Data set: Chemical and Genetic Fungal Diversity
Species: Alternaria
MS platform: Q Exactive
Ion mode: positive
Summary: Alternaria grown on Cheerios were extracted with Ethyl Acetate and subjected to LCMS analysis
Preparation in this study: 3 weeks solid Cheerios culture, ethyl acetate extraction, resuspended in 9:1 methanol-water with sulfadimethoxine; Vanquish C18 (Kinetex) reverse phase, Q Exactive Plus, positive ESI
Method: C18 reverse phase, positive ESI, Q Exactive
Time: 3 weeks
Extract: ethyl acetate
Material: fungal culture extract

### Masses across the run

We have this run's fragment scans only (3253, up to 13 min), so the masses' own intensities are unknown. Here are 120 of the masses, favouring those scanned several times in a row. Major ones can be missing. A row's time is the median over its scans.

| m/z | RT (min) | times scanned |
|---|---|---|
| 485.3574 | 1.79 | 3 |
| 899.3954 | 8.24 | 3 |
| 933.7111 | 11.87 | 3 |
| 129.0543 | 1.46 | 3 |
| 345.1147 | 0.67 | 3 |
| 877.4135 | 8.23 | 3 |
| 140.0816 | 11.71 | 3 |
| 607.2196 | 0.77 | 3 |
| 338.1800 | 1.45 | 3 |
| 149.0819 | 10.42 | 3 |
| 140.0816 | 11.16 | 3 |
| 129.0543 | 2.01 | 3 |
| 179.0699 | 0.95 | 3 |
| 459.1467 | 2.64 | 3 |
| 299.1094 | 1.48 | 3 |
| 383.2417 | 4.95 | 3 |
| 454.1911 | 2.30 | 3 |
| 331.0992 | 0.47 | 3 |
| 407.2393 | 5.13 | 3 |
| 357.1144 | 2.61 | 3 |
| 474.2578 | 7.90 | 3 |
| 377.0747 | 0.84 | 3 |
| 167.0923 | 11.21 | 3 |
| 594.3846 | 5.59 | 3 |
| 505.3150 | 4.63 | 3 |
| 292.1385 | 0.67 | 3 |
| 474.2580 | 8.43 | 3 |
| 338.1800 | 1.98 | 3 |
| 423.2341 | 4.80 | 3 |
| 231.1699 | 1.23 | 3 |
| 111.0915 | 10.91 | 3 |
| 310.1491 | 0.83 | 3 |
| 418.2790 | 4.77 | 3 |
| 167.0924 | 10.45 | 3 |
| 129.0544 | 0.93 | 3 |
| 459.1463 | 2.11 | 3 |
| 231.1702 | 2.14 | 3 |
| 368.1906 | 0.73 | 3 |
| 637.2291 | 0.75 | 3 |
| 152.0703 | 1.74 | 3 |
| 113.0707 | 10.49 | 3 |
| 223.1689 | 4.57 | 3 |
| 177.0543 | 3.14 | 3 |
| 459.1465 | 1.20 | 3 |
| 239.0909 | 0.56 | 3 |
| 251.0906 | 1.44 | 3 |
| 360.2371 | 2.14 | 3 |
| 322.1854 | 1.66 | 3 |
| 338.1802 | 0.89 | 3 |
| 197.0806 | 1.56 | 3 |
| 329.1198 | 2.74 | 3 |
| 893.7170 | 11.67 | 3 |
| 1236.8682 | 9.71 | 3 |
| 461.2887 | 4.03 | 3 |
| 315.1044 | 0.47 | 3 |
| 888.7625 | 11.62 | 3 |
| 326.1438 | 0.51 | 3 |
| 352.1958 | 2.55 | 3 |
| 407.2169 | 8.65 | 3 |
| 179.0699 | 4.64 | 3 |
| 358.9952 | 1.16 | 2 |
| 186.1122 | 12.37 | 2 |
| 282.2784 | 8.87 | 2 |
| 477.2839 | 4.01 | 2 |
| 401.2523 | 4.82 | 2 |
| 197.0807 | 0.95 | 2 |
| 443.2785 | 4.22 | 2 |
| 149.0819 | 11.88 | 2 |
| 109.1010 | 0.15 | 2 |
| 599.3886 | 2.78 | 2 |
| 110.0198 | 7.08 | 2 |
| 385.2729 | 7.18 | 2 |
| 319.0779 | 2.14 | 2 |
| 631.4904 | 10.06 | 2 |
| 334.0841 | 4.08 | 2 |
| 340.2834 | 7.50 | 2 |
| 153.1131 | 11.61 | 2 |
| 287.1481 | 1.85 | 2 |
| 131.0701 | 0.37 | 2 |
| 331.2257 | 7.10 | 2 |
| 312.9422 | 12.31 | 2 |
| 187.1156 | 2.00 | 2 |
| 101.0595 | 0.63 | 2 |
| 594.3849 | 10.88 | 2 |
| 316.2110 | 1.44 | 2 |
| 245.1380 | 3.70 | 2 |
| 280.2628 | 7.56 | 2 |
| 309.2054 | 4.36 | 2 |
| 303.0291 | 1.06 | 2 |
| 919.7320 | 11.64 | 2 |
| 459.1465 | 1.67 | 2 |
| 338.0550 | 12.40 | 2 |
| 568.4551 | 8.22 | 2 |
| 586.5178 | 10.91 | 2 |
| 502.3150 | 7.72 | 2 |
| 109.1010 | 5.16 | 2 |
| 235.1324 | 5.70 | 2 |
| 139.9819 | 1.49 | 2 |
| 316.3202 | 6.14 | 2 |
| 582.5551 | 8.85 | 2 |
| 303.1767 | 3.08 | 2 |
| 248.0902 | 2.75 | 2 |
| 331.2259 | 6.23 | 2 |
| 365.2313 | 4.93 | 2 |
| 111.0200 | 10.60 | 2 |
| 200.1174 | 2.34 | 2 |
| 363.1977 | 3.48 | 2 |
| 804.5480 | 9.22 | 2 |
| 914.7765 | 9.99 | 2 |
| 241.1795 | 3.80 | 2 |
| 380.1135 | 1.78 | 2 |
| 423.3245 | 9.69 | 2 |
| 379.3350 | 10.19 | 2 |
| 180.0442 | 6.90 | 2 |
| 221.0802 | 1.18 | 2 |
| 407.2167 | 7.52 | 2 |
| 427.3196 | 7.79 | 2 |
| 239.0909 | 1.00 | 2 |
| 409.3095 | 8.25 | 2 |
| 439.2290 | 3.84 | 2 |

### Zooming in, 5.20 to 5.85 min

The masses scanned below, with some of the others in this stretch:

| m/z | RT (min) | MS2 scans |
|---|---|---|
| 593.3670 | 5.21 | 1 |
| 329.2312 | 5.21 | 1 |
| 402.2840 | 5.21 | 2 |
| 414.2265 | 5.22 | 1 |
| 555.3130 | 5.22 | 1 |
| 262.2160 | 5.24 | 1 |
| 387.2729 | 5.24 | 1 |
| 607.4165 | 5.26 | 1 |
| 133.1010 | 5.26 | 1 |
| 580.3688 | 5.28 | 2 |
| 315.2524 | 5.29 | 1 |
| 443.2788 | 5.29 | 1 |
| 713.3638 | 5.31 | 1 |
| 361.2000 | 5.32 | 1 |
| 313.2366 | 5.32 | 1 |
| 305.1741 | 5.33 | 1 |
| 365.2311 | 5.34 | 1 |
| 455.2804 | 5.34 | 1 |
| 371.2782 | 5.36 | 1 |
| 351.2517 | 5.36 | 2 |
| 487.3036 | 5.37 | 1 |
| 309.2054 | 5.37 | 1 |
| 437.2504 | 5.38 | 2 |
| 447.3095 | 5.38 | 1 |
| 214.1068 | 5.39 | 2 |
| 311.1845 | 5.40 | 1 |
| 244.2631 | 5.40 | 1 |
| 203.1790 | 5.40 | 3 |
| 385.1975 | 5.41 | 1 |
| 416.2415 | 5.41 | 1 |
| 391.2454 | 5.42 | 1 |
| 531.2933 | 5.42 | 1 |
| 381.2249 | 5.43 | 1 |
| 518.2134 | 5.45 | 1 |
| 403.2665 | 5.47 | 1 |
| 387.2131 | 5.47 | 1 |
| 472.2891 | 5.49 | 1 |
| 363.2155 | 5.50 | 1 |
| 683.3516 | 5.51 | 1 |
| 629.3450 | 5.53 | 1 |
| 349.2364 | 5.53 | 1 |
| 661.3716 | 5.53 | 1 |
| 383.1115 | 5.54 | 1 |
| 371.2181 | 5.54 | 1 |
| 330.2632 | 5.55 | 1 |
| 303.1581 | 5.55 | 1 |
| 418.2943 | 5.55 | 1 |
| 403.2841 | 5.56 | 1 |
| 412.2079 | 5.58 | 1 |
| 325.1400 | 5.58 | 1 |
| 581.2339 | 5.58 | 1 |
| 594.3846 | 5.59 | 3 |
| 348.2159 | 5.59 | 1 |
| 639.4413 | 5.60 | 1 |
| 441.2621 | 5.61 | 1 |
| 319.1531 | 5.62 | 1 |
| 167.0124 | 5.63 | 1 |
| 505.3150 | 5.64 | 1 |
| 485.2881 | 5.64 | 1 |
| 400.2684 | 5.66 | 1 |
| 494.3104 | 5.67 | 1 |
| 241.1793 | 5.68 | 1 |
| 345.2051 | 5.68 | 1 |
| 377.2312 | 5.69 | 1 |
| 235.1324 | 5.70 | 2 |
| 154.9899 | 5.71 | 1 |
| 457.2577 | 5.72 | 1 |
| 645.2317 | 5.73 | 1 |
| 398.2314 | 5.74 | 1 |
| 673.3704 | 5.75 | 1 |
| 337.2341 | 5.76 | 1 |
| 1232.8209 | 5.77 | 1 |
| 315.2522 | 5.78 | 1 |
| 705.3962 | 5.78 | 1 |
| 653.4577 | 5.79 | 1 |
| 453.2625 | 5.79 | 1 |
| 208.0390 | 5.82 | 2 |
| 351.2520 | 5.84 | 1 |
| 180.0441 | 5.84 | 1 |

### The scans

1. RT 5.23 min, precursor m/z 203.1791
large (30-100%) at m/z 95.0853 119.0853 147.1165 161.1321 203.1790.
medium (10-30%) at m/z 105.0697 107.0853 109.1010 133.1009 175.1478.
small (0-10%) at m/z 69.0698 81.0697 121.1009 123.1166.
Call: Composition C15H23+; not identified further. Estimated probability 1.00.
Peak formulas, by exact mass: m/z 69.0698 C5H9+; m/z 81.0697 C6H9+; m/z 95.0853 C7H11+; m/z 105.0697 C8H9+ (loss of C7H14); m/z 107.0853 C8H11+ (loss of C7H12); m/z 109.1010 C8H13+ (loss of C7H10); m/z 119.0853 C9H11+ (loss of C6H12); m/z 123.1166 C9H15+ (loss of C6H8); m/z 133.1009 C10H13+ (loss of C5H10); m/z 147.1165 C11H15+ (loss of C4H8); m/z 161.1321 C12H17+ (loss of C3H6); m/z 175.1478 C13H19+ (loss of C2H4); m/z 203.1790 C15H23+ (precursor)

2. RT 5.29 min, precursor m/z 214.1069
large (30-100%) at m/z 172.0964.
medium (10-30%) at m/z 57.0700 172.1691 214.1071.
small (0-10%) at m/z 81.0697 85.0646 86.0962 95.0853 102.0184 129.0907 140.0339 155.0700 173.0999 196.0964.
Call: Composition C10H16NO4+; not identified further. Estimated probability 1.00.
Peak formulas, by exact mass: m/z 57.0700 C4H9+; m/z 85.0646 C5H9O+; m/z 86.0962 C5H12N+; m/z 172.0964 C8H14NO3+ (loss of C2H2O); m/z 196.0964 C10H14NO3+ (loss of H2O); m/z 214.1071 C10H16NO4+ (precursor)

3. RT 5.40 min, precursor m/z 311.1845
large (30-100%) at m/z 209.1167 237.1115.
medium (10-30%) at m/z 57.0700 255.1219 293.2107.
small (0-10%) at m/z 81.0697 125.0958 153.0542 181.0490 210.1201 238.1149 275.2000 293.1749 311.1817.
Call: Tentative composition C17H27O5+. Estimated probability 0.89.
Peak formulas, by exact mass: m/z 57.0700 C4H9+; m/z 81.0697 C6H9+; m/z 125.0958 C8H13O+; m/z 153.0542 C8H9O3+; m/z 181.0490 C9H9O4+; m/z 209.1167 C12H17O3+; m/z 237.1115 C13H17O4+ (loss of C4H10O); m/z 255.1219 C13H19O5+ (loss of C4H8); m/z 293.1749 C17H25O4+ (loss of H2O); m/z 311.1817 C17H27O5+ (precursor)

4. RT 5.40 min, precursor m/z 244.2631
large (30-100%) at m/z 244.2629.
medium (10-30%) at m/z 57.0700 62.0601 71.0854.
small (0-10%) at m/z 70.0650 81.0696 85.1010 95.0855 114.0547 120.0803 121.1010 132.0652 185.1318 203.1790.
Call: Likely formula C15H33NO ([M+H]+, ion C15H34NO+). Estimated probability 0.96.
Possible structures for C15H33NO [M+H]+ (probability): 0.15 2-(tridecan-2-ylamino)ethanol, CCCCCCCCCCCC(C)NCCO; 0.85 none of these
Peak formulas, by exact mass: m/z 57.0700 C4H9+; m/z 62.0601 C2H8NO+; m/z 70.0650 C4H8N+; m/z 71.0854 C5H11+; m/z 81.0696 C6H9+; m/z 85.1010 C6H13+; m/z 95.0855 C7H11+; m/z 244.2629 C15H34NO+ (precursor)

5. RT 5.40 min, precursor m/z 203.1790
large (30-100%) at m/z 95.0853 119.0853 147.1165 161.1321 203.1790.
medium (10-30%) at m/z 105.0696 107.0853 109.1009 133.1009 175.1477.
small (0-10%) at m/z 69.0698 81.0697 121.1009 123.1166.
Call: Composition C15H23+; not identified further. Estimated probability 1.00.
Peak formulas, by exact mass: m/z 69.0698 C5H9+; m/z 81.0697 C6H9+; m/z 95.0853 C7H11+; m/z 105.0696 C8H9+ (loss of C7H14); m/z 107.0853 C8H11+ (loss of C7H12); m/z 109.1009 C8H13+ (loss of C7H10); m/z 119.0853 C9H11+ (loss of C6H12); m/z 123.1166 C9H15+ (loss of C6H8); m/z 133.1009 C10H13+ (loss of C5H10); m/z 147.1165 C11H15+ (loss of C4H8); m/z 161.1321 C12H17+ (loss of C3H6); m/z 175.1477 C13H19+ (loss of C2H4); m/z 203.1790 C15H23+ (precursor)

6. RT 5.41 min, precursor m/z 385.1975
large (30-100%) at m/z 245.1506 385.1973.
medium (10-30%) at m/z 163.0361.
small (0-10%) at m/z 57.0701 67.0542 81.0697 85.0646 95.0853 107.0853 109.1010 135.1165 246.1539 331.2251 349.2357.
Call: Composition C21H30NaO5+; not identified further. Estimated probability 0.95.
Possible structures for C21H30O5 [M+Na]+ (probability): 0.06 Talarolutin A, CC1CC(=O)C2=C(O1)OC1(C)CCC3C(C)(C)C(O)CC(=O)C3(C)C1C2; 0.04 CC1CC(=O)C2=C(O1)OC1(C)CCC3(O)C(C)(C)CCC(=O)C3(C)C1C2; 0.90 none of these
Peak formulas, by exact mass: m/z 81.0697 C6H9+; m/z 85.0646 C5H9O+; m/z 95.0853 C7H11+; m/z 163.0361 C7H8NaO3+; m/z 245.1506 C14H22NaO2+; m/z 385.1973 C21H30NaO5+ (precursor)

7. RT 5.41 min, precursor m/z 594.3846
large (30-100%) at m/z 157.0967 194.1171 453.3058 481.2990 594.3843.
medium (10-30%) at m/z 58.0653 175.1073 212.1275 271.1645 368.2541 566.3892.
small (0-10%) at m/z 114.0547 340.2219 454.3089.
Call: Likely formula C30H51N5O7 ([M+H]+, ion C30H52N5O7+). Estimated probability 1.00. Likely class: Peptidomimetics.
Possible structures for C30H51N5O7 [M+H]+ (probability): 0.11 Destruxin B, CCC(C)C1N=C(O)C2CCCN2C(=O)C(CC(C)C)OC(=O)CCN=C(O)C(C)N(C)C(=O)C(C(C)C)N(C)C1=O; 0.04 Bursaphelocide-B, CCC(C)C1N=C(O)C2CCCN2C(=O)C(C(C)CC)OC(=O)CCN=C(O)C(C)N(C)C(=O)C(C(C)C)N(C)C1=O; 0.85 none of these
Peak formulas, by exact mass: m/z 58.0653 C3H8N+; m/z 114.0547 C5H8NO2+; m/z 157.0967 C7H13N2O2+; m/z 175.1073 C7H15N2O3+; m/z 194.1171 C11H16NO2+; m/z 212.1275 C11H18NO3+; m/z 271.1645 C13H23N2O4+; m/z 340.2219 C17H30N3O4+; m/z 368.2541 C19H34N3O4+; m/z 453.3058 C23H41N4O5+; m/z 566.3892 C29H52N5O6+ (loss of CO); m/z 594.3843 C30H52N5O7+ (precursor)

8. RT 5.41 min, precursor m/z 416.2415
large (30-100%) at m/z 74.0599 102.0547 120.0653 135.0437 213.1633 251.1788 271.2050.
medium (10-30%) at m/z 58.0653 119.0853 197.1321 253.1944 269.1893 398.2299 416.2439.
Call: Composition C24H34NO5+; not identified further. Estimated probability 0.99.
Peak formulas, by exact mass: m/z 58.0653 C3H8N+; m/z 74.0599 C3H8NO+; m/z 102.0547 C4H8NO2+; m/z 119.0853 C9H11+; m/z 120.0653 C4H10NO3+; m/z 135.0437 C8H7O2+; m/z 197.1321 C15H17+; m/z 213.1633 C16H21+; m/z 251.1788 C19H23+; m/z 253.1944 C19H25+; m/z 269.1893 C19H25O+; m/z 271.2050 C19H27O+; m/z 416.2439 C24H34NO5+ (precursor)

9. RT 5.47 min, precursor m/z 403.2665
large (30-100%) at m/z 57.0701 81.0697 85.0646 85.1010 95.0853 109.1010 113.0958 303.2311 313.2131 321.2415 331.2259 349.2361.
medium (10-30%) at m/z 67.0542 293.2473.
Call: Neutral losses: 3 H2O to 349.2361. Fragments with one fitting formula: 113.0958 C7H13O+, 109.1010 C8H13+, 95.0853 C7H11+, 85.1010 C6H13+, 85.0646 C5H9O+, 81.0697 C6H9+, 67.0542 C5H7+, 57.0701 C4H9+. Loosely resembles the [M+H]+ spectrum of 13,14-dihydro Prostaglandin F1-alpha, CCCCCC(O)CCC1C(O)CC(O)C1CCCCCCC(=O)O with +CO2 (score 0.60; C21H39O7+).

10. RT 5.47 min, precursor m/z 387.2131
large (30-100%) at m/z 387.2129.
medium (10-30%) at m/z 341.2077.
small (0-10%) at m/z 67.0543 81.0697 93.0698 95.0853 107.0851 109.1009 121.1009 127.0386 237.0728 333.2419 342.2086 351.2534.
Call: Likely formula C21H32O5 ([M+Na]+, ion C21H32NaO5+). Estimated probability 0.94.
Possible structures for C21H32O5 [M+Na]+ (probability): 0.08 CC(C)=CCCC(C)=CC1CC(C)(O)C(CC2=C(O)CCC(O)C2=O)O1; 0.06 Galbonolide B, C=C1C=C(C)C(CC)OC(=O)C(C)C(=O)C(O)(CO)CC(C)=CC(C)C1; 0.86 none of these
Peak formulas, by exact mass: m/z 67.0543 C5H7+; m/z 81.0697 C6H9+; m/z 93.0698 C7H9+; m/z 95.0853 C7H11+; m/z 107.0851 C8H11+; m/z 109.1009 C8H13+; m/z 127.0386 C6H7O3+; m/z 237.0728 C10H14NaO5+; m/z 341.2077 C20H30NaO3+ (loss of CH2O2); m/z 387.2129 C21H32NaO5+ (precursor)

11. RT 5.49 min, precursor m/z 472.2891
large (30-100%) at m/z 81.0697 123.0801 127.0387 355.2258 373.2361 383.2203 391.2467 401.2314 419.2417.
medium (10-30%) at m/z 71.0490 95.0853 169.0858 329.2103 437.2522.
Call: Likely formula C24H38O8 ([M+NH4]+, ion C24H42NO8+). Estimated probability 0.99.
Peak formulas, by exact mass: m/z 71.0490 C4H7O+; m/z 81.0697 C6H9+; m/z 95.0853 C7H11+; m/z 123.0801 C8H11O+; m/z 127.0387 C6H7O3+; m/z 169.0858 C9H13O3+; m/z 329.2103 C21H29O3+; m/z 355.2258 C23H31O3+; m/z 373.2361 C23H33O4+; m/z 383.2203 C24H31O4+; m/z 391.2467 C23H35O5+; m/z 401.2314 C24H33O5+; m/z 419.2417 C24H35O6+ (loss of 2 H2O + NH3); m/z 437.2522 C24H37O7+ (loss of H2O + NH3)

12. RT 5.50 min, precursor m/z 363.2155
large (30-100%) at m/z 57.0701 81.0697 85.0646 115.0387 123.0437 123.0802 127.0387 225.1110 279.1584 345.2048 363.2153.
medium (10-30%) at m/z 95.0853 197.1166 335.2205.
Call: Composition C21H31O5+; not identified further. Estimated probability 1.00.
Peak formulas, by exact mass: m/z 57.0701 C4H9+; m/z 81.0697 C6H9+; m/z 85.0646 C5H9O+; m/z 95.0853 C7H11+; m/z 115.0387 C5H7O3+; m/z 123.0437 C7H7O2+; m/z 123.0802 C8H11O+; m/z 127.0387 C6H7O3+; m/z 197.1166 C11H17O3+; m/z 225.1110 C12H17O4+; m/z 279.1584 C16H23O4+ (loss of C5H8O); m/z 335.2205 C20H31O4+ (loss of CO); m/z 345.2048 C21H29O4+ (loss of H2O); m/z 363.2153 C21H31O5+ (precursor)

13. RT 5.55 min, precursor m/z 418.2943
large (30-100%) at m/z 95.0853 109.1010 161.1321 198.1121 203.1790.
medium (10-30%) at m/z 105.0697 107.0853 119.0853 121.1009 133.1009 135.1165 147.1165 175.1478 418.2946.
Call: Composition C25H40NO4+; not identified further. Estimated probability 0.96.
Peak formulas, by exact mass: m/z 95.0853 C7H11+; m/z 105.0697 C8H9+; m/z 107.0853 C8H11+; m/z 109.1010 C8H13+; m/z 119.0853 C9H11+; m/z 133.1009 C10H13+; m/z 135.1165 C10H15+; m/z 147.1165 C11H15+; m/z 161.1321 C12H17+; m/z 175.1478 C13H19+; m/z 198.1121 C10H16NO3+; m/z 203.1790 C15H23+; m/z 418.2946 C25H40NO4+ (precursor)

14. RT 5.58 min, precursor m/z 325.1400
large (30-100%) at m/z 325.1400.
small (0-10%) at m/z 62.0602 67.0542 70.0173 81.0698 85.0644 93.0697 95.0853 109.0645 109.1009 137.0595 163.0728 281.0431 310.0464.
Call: Composition C18H22NaO4+; not identified further. Another ion of the same compound would help confirm this.

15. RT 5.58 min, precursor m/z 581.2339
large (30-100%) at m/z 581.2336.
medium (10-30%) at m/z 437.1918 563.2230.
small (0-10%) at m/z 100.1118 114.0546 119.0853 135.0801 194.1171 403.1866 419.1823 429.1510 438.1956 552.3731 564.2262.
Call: Tentative composition C30H38NaO10+. Estimated probability 0.51.
Peak formulas, by exact mass: m/z 119.0853 C9H11+; m/z 135.0801 C9H11O+; m/z 403.1866 C24H28NaO4+; m/z 419.1823 C24H28NaO5+; m/z 437.1918 C24H30NaO6+; m/z 563.2230 C30H36NaO9+ (loss of H2O); m/z 581.2336 C30H38NaO10+ (precursor)

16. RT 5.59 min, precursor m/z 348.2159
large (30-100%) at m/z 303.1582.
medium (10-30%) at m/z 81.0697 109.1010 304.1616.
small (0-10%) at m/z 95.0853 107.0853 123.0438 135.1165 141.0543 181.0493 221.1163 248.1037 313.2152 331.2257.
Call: Tentative composition C20H30NO4+. Estimated probability 0.59.
Peak formulas, by exact mass: m/z 81.0697 C6H9+; m/z 95.0853 C7H11+; m/z 107.0853 C8H11+; m/z 109.1010 C8H13+; m/z 123.0438 C7H7O2+; m/z 135.1165 C10H15+; m/z 141.0543 C7H9O3+; m/z 181.0493 C9H9O4+; m/z 221.1163 C13H17O3+; m/z 303.1582 C18H23O4+ (loss of C2H7N)

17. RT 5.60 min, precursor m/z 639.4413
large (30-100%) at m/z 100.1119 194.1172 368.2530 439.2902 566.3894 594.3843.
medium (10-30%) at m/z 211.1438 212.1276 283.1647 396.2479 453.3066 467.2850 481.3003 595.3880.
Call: Neutral losses: C2H7N to 594.3843. Fragments with one fitting formula: 100.1119 C6H14N+.

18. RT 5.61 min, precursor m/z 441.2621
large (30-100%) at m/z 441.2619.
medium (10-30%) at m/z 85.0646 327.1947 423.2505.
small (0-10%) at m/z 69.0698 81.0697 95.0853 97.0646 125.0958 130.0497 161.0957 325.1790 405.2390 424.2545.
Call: Composition C27H37O5+; not identified further. Estimated probability 0.90.
Peak formulas, by exact mass: m/z 69.0698 C5H9+; m/z 81.0697 C6H9+; m/z 85.0646 C5H9O+; m/z 95.0853 C7H11+; m/z 97.0646 C6H9O+; m/z 125.0958 C8H13O+; m/z 161.0957 C11H13O+; m/z 325.1790 C21H25O3+; m/z 327.1947 C21H27O3+; m/z 441.2619 C27H37O5+ (precursor)

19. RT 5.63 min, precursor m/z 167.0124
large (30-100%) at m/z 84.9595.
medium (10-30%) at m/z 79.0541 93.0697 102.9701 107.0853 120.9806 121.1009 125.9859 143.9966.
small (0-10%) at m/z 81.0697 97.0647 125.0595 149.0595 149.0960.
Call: Reads as calcium adduct ion (CaC5H7N2O2+). A better scan would help confirm this. Estimated probability 0.87.

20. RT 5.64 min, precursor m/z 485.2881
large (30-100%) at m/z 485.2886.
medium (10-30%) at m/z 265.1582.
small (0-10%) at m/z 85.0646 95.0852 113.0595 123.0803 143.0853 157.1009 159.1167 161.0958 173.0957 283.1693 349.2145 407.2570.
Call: Composition C29H41O6+; not identified further. Estimated probability 0.98.
Peak formulas, by exact mass: m/z 85.0646 C5H9O+; m/z 95.0852 C7H11+; m/z 113.0595 C6H9O2+; m/z 123.0803 C8H11O+; m/z 143.0853 C11H11+; m/z 157.1009 C12H13+; m/z 159.1167 C12H15+; m/z 161.0958 C11H13O+; m/z 173.0957 C12H13O+; m/z 265.1582 C19H21O+; m/z 283.1693 C19H23O2+; m/z 349.2145 C24H29O2+; m/z 407.2570 C27H35O3+ (loss of C2H6O3); m/z 485.2886 C29H41O6+ (precursor)

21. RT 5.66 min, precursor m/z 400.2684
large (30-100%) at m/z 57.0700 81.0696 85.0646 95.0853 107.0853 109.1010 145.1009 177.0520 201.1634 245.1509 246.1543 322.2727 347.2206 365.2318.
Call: Tentative composition C21H38NO6+. Estimated probability 0.83.
Peak formulas, by exact mass: m/z 57.0700 C4H9+; m/z 81.0696 C6H9+; m/z 85.0646 C5H9O+; m/z 95.0853 C7H11+; m/z 107.0853 C8H11+; m/z 109.1010 C8H13+; m/z 145.1009 C11H13+; m/z 201.1634 C15H21+; m/z 322.2727 C20H36NO2+ (loss of CH2O4); m/z 347.2206 C21H31O4+ (loss of 2 H2O + NH3); m/z 365.2318 C21H33O5+ (loss of H2O + NH3)

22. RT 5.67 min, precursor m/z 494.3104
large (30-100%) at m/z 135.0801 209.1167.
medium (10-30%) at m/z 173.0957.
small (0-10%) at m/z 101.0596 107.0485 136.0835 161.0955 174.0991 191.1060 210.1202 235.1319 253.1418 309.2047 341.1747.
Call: [M+NH4]+ of C27H40O7, probably CCCCOCCOCC(O)COc1ccc(C(C)(C)c2ccc(OCC(O)CO)cc2)cc1. Estimated probability 0.78. Likely class: Benzene and substituted derivatives.
Possible structures for C27H40O7 [M+NH4]+ (probability): 0.78 CCCCOCCOCC(O)COc1ccc(C(C)(C)c2ccc(OCC(O)CO)cc2)cc1; 0.22 none of these
Peak formulas, by exact mass: m/z 135.0801 C9H11O+; m/z 173.0957 C12H13O+; m/z 209.1167 C12H17O3+ (*C(C)(C)c1ccc(OCC(O)CO)cc1)

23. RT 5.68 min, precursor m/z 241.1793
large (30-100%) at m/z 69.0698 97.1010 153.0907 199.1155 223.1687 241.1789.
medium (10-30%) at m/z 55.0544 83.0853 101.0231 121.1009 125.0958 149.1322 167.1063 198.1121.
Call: Likely formula C14H24O3 ([M+H]+, ion C14H25O3+). Estimated probability 0.96.
Peak formulas, by exact mass: m/z 55.0544 C4H7+; m/z 69.0698 C5H9+; m/z 83.0853 C6H11+; m/z 97.1010 C7H13+; m/z 101.0231 C4H5O3+; m/z 125.0958 C8H13O+; m/z 149.1322 C11H17+ (loss of C3H8O3); m/z 153.0907 C9H13O2+ (loss of C5H12O); m/z 167.1063 C10H15O2+ (loss of C4H10O); m/z 223.1687 C14H23O2+ (loss of H2O); m/z 241.1789 C14H25O3+ (precursor)

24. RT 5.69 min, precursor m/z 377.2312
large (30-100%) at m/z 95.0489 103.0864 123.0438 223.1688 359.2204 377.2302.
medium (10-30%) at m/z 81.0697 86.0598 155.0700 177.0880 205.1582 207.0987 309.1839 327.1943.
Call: Likely formula C22H32O5 ([M+H]+, ion C22H33O5+). Estimated probability 0.83. Likely class: Prenol lipids.
Peak formulas, by exact mass: m/z 81.0697 C6H9+; m/z 95.0489 C6H7O+; m/z 123.0438 C7H7O2+; m/z 155.0700 C8H11O3+; m/z 205.1582 C14H21O+; m/z 223.1688 C14H23O2+; m/z 309.1839 C21H25O2+; m/z 327.1943 C21H27O3+; m/z 359.2204 C22H31O4+ (loss of H2O); m/z 377.2302 C22H33O5+ (precursor)

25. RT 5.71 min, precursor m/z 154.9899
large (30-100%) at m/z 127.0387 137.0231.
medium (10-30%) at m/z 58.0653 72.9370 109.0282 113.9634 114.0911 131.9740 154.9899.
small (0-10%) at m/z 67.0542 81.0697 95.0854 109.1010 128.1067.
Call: Reads as iron adduct ion (FeC4H7N2O+). A better scan would help confirm this. Estimated probability 0.91.

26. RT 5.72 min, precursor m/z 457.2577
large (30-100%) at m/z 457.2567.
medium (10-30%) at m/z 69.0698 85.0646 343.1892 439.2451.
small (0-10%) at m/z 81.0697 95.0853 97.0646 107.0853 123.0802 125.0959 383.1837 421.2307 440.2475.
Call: Composition C27H37O6+; not identified further. Estimated probability 0.96.
Possible structures for C27H36O6 [M+H]+ (probability): 0.13 20(21)-Dehydrolucidenic acid A, C=C(CCC(=O)O)C1CC(=O)C2(C)C3=C(C(=O)CC12C)C1(C)CCC(=O)C(C)(C)C1CC3O; 0.04 CC1CCC2(OC1)OC1CC3C4CC(=O)C5CC(=O)C(=O)CC5(C)C4CC(=O)C3(C)C1C2C (in silico); 0.83 none of these
Peak formulas, by exact mass: m/z 69.0698 C5H9+; m/z 81.0697 C6H9+; m/z 85.0646 C5H9O+; m/z 95.0853 C7H11+; m/z 97.0646 C6H9O+; m/z 107.0853 C8H11+; m/z 123.0802 C8H11O+; m/z 125.0959 C8H13O+; m/z 343.1892 C21H27O4+; m/z 383.1837 C23H27O5+ (loss of C4H10O); m/z 457.2567 C27H37O6+ (precursor)

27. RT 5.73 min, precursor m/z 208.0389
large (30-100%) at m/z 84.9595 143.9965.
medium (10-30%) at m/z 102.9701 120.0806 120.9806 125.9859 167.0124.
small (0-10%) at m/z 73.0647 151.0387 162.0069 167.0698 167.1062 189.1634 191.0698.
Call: Reads as calcium adduct ion (CaC7H10N3O2+). Estimated probability 0.63.

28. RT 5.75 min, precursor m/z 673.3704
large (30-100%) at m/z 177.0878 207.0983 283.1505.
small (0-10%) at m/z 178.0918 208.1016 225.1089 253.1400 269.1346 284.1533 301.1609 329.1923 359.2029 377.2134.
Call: Tentative formulas, best first: C39H54NaO8+, score 0.12.

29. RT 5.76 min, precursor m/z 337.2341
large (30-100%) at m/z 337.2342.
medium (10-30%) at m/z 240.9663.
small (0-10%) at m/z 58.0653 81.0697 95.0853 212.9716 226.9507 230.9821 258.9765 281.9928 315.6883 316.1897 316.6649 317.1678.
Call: Tentative composition C18H34NaO4+.

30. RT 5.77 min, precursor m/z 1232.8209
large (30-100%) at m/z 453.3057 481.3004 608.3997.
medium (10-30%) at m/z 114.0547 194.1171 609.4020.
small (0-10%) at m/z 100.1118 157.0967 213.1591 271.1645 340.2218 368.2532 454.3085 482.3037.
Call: Likely formula C31H53N5O7 ([2M+NH4]+, ion C62H110N11O14+). Estimated probability 0.92. Likely class: Peptidomimetics. Another ion of the same compound would help confirm this.
Peak formulas, by exact mass: m/z 100.1118 C6H14N+; m/z 114.0547 C5H8NO2+; m/z 157.0967 C7H13N2O2+; m/z 194.1171 C11H16NO2+; m/z 213.1591 C11H21N2O2+; m/z 271.1645 C13H23N2O4+; m/z 340.2218 C17H30N3O4+; m/z 368.2532 C19H34N3O4+

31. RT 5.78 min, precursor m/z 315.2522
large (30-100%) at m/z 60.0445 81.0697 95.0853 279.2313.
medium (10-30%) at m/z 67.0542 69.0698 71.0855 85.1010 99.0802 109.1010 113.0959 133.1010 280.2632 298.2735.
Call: Composition C18H35O4+; not identified further. Estimated probability 1.00.
Peak formulas, by exact mass: m/z 67.0542 C5H7+; m/z 69.0698 C5H9+; m/z 71.0855 C5H11+; m/z 81.0697 C6H9+; m/z 85.1010 C6H13+; m/z 95.0853 C7H11+; m/z 99.0802 C6H11O+; m/z 109.1010 C8H13+; m/z 113.0959 C7H13O+; m/z 133.1010 C10H13+; m/z 279.2313 C18H31O2+ (loss of 2 H2O)

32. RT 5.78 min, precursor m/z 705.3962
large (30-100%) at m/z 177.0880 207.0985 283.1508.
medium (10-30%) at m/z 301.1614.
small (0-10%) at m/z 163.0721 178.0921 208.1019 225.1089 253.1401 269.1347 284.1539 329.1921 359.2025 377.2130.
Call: Tentative formulas, best first: C40H58NaO9+, score 0.45.

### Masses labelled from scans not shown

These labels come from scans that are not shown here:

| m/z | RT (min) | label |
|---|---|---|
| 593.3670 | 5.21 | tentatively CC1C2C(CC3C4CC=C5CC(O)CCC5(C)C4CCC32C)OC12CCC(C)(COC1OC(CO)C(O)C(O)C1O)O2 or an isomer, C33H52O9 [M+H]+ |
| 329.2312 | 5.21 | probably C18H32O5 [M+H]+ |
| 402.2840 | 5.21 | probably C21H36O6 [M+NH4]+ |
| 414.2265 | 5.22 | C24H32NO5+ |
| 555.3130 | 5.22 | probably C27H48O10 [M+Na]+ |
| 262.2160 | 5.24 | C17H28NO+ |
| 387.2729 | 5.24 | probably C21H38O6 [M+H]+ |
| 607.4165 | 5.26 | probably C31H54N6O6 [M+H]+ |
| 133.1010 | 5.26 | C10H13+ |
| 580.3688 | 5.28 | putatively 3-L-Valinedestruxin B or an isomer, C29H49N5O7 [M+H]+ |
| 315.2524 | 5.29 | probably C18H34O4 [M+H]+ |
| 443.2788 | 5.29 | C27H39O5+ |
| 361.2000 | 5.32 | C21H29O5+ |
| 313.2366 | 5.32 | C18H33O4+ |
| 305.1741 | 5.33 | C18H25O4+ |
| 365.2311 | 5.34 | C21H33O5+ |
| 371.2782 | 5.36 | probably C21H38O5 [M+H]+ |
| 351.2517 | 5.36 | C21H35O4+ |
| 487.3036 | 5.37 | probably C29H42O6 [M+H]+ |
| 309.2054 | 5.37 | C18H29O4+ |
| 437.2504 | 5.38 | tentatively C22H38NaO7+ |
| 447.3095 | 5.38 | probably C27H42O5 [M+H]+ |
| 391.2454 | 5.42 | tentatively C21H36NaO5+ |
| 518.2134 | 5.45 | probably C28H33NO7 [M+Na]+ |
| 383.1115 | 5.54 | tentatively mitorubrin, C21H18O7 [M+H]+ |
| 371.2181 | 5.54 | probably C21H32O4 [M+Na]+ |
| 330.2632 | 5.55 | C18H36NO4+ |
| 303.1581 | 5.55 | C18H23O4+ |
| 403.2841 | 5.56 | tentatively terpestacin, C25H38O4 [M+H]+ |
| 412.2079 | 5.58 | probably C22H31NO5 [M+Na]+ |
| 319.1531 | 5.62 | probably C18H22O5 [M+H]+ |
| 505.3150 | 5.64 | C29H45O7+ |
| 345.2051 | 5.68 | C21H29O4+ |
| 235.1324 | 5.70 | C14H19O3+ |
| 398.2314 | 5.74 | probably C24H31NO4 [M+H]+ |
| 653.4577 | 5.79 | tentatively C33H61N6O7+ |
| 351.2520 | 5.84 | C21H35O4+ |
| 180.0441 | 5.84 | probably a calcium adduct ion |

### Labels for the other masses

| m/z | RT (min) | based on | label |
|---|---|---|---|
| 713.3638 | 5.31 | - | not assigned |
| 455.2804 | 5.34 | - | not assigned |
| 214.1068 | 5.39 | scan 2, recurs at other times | C10H16NO4+ (perhaps background, or a peak's tail) |
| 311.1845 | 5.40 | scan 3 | tentatively C17H27O5+ |
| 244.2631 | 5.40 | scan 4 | probably C15H33NO [M+H]+ |
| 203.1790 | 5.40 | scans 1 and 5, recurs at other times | C15H23+ (perhaps background, or a peak's tail) |
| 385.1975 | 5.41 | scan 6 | C21H30NaO5+ |
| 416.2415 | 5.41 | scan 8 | C24H34NO5+ |
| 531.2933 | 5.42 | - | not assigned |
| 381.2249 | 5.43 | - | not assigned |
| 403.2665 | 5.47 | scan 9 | not assigned |
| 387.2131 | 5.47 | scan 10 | probably C21H32O5 [M+Na]+ |
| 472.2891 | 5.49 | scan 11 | probably C24H38O8 [M+NH4]+ |
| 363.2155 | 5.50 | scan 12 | C21H31O5+ |
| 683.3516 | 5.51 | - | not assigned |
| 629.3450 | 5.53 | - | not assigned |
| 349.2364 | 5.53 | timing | probably [M+H]+ of the molecule that gives 371.2181 (C21H32O4) |
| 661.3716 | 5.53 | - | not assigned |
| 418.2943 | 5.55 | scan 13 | C25H40NO4+ |
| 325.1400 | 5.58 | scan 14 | probably C18H22NaO4+ |
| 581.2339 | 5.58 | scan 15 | tentatively C30H38NaO10+ |
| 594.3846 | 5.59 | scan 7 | probably C30H51N5O7 [M+H]+ |
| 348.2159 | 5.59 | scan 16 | tentatively C20H30NO4+ |
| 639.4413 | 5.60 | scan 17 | not assigned |
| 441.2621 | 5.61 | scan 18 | C27H37O5+ |
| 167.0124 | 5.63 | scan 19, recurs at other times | probably a calcium adduct ion (perhaps background, or a peak's tail) |
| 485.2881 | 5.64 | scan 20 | C29H41O6+ |
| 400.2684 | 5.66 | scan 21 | tentatively C21H38NO6+ |
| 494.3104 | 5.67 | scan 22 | likely CCCCOCCOCC(O)COc1ccc(C(C)(C)c2ccc(OCC(O)CO)cc2)cc1, C27H40O7 [M+NH4]+, usually a lab contaminant |
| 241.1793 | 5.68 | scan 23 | probably C14H24O3 [M+H]+ |
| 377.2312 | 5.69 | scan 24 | probably C22H32O5 [M+H]+ |
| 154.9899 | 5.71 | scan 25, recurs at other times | probably an iron adduct ion (perhaps background, or a peak's tail) |
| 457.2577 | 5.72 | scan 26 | C27H37O6+ |
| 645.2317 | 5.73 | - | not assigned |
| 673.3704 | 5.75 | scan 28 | not assigned |
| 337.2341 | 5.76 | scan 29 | tentatively C18H34NaO4+ |
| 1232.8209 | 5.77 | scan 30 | probably C31H53N5O7 [2M+NH4]+ |
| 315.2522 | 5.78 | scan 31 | C18H35O4+ |
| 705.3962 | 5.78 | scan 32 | not assigned |
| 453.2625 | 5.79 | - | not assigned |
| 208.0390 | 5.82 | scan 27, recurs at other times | probably a calcium adduct ion (perhaps background, or a peak's tail) |

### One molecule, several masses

- At 5.54 min, 2 masses probably come from one molecule, C21H32O4: 371.2181 [M+Na]+ and 349.2364 [M+H]+.